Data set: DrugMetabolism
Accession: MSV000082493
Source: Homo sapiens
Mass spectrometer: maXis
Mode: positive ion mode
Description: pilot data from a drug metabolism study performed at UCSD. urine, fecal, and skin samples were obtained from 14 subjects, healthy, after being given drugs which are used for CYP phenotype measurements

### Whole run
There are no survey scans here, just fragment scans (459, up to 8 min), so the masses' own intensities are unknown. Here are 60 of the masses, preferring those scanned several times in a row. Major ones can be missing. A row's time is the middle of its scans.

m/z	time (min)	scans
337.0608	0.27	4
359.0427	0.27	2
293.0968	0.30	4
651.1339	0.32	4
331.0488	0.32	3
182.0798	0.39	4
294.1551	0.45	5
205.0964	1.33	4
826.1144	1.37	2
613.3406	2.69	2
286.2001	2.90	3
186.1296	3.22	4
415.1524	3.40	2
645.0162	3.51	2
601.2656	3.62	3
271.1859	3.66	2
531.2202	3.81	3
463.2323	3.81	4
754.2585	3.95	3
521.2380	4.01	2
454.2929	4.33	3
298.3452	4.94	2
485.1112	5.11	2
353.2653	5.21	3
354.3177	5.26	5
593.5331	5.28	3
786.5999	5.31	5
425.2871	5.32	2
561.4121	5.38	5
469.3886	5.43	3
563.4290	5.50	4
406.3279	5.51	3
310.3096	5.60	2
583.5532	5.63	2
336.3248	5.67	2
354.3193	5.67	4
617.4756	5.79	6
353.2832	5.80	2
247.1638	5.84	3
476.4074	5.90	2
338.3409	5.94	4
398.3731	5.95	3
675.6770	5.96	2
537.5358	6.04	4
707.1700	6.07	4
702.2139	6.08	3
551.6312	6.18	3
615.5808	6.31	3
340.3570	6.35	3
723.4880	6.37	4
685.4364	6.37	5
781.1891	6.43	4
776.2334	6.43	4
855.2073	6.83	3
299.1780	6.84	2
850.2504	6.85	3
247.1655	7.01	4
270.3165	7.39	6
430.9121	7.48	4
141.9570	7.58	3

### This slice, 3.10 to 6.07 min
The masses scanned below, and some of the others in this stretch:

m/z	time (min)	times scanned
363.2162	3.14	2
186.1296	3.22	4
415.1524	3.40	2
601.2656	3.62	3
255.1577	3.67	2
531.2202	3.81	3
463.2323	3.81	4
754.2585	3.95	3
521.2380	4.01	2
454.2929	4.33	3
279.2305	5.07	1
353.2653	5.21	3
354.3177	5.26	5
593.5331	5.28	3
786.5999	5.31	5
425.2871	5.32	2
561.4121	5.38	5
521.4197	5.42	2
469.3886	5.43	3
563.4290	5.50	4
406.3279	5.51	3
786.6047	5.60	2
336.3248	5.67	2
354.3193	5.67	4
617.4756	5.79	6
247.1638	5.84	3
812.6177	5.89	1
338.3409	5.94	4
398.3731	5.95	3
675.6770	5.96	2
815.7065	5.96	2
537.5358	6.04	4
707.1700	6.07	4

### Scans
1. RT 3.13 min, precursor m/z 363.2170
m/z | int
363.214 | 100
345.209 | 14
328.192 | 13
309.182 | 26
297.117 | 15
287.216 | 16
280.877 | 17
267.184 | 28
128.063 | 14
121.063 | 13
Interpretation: Best ion formula, uncertain: C21H31O5+.

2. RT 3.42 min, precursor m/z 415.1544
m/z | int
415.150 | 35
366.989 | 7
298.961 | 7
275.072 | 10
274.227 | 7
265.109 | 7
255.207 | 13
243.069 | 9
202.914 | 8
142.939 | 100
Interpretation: Formula candidates: C21H29ClKN2O2+ 0.79. If right, neutral C21H29ClN2O2, [M+K]+. Under C21H29ClKN2O2+: assigned product ions: 275.072 C13H17ClKN2+, 255.207 C14H27N2O2+, 243.069 C14H12ClN2+, 142.939 C2HClKN2O+.

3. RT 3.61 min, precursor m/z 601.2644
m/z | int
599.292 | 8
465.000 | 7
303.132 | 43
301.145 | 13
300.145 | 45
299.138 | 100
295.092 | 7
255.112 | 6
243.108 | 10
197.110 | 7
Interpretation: Best ion formula, uncertain: C33H37N4O7+. Class: Tetrapyrroles and derivatives.
Assigned peaks:
  243.108: C9H15N4O4+
  255.112: C15H15N2O2+
  299.138: C17H19N2O3+
  303.132: C16H19N2O4+

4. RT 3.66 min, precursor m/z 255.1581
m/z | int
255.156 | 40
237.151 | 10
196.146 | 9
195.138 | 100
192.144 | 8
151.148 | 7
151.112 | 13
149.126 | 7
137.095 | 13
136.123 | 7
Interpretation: C14H23O4+; most likely C14H22O4 as [M+H]+. No structure assigned. This scan alone may not settle the call.
Assigned peaks:
  137.095: C9H13O+
  151.112: C10H15O+
  151.148: C11H19+
  195.138: C12H19O2+ (loss of C2H4O2)
  255.156: C14H23O4+ (precursor)

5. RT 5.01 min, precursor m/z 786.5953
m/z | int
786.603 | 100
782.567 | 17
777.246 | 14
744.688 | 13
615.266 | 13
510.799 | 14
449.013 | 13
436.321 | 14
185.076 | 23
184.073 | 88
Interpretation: phosphatidylcholine; PC 36:2; C44H84NO8P; [M+H]+.

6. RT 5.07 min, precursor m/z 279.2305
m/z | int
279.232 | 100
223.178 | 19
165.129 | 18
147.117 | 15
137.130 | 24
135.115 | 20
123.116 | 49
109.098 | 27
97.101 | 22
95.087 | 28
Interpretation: The ion is C18H31O2+. Class: Fatty Acyls.
Assigned peaks:
  95.087: C7H11+
  97.101: C7H13+
  123.116: C9H15+
  135.115: C10H15+
  137.130: C10H17+
  147.117: C11H15+
  279.232: C18H31O2+ (precursor)

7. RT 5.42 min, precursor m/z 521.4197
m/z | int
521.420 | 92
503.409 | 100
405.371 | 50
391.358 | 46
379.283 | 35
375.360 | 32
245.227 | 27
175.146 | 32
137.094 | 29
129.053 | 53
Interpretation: Best ion formula, uncertain: C32H57O5+.
Assigned peaks:
  129.053: C6H9O3+
  137.094: C9H13O+
  175.146: C13H19+
  245.227: C18H29+
  375.360: C26H47O+
  379.283: C23H39O4+
  391.358: C26H47O2+
  405.371: C27H49O2+
  503.409: C32H55O4+ (loss of H2O)
  521.420: C32H57O5+ (precursor)

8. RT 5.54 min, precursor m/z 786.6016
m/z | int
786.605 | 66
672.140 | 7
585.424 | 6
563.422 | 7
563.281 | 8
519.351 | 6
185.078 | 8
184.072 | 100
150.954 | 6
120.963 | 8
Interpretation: Fragments are those of a phosphatidylcholine. Mass fits PC 36:2, C44H84NO8P, as [M+H]+. Sum composition; the individual chains are not resolved.
Assigned peaks:
  184.072: C5H15NO4P+
  585.424: C33H62O6P+
  786.605: C44H85NO8P+ (precursor)

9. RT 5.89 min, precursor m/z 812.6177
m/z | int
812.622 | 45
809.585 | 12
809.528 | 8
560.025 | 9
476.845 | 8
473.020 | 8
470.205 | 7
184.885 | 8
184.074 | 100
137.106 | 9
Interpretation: PC 38:3, C46H86NO8P, [M+H]+; phosphatidylcholine by its class-specific fragments. Sum composition; the individual chains are not resolved.

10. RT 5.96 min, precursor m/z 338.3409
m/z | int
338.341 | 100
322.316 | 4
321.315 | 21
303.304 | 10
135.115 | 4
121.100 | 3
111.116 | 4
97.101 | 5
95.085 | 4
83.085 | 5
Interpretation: Lipid FA 22:1 amide (C22H43NO, [M+H]+), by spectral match. (fatty acid amide).
Assigned peaks:
  83.085: C6H11+
  95.085: C7H11+
  97.101: C7H13+
  111.116: C8H15+
  121.100: C9H13+
  135.115: C10H15+
  303.304: C22H39+ (loss of H2O + NH3)
  321.315: C22H41O+ (loss of NH3)
  338.341: C22H44NO+ (precursor)

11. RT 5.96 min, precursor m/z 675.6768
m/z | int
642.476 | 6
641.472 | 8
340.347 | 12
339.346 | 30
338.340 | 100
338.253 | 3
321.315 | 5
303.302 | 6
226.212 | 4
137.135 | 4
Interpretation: Elutes with scan 10, and the two masses fit one molecule, C22H43NO, as [M+H]+ there and [2M+H]+ here. The ion is then C44H87N2O2+.
Assigned peaks:
  321.315: C22H41O+
  338.340: C22H44NO+

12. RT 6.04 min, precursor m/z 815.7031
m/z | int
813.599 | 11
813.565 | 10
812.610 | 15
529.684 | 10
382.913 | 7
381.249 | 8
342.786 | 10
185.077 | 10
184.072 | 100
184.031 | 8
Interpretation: [M+H]+ of SM 42:1;O2, C47H95N2O6P (rule-based lipid annotation).
Assigned peaks:
  184.072: C5H15NO4P+

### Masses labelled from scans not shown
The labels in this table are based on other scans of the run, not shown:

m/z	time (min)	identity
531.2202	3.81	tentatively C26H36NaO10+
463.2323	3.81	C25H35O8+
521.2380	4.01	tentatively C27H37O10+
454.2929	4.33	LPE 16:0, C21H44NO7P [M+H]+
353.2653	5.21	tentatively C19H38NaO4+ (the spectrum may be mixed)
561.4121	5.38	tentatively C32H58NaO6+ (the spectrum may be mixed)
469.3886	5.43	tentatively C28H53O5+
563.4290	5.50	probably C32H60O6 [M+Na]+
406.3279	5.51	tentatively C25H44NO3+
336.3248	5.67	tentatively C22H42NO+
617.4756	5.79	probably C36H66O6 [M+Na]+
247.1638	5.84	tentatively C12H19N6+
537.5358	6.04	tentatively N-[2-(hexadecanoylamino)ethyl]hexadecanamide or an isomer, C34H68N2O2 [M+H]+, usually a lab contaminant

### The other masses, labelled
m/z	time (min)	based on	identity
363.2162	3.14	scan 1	tentatively C21H31O5+
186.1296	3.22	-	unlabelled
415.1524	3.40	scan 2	unlabelled
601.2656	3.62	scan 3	tentatively C33H37N4O7+
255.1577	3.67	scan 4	probably C14H22O4 [M+H]+
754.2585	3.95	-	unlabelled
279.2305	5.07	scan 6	C18H31O2+
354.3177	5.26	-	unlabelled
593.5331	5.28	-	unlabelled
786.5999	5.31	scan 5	PC 36:2, C44H84NO8P [M+H]+
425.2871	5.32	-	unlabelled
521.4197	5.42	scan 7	tentatively C32H57O5+
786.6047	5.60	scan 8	PC 36:2, C44H84NO8P [M+H]+
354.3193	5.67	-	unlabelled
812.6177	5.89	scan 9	PC 38:3, C46H86NO8P [M+H]+
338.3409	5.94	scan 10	putatively FA 22:1 amide, C22H43NO [M+H]+, usually a lab contaminant
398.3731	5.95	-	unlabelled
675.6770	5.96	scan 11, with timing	probably [2M+H]+ of the molecule that gives 338.3409 (putatively FA 22:1 amide), usually a lab contaminant
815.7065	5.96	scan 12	SM 42:1;O2, C47H95N2O6P [M+H]+
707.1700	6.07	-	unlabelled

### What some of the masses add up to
- At 5.94 min, 2 masses probably come from one molecule, putatively FA 22:1 amide (C22H43NO), usually a lab contaminant: 338.3409 [M+H]+ and 675.6770 [2M+H]+.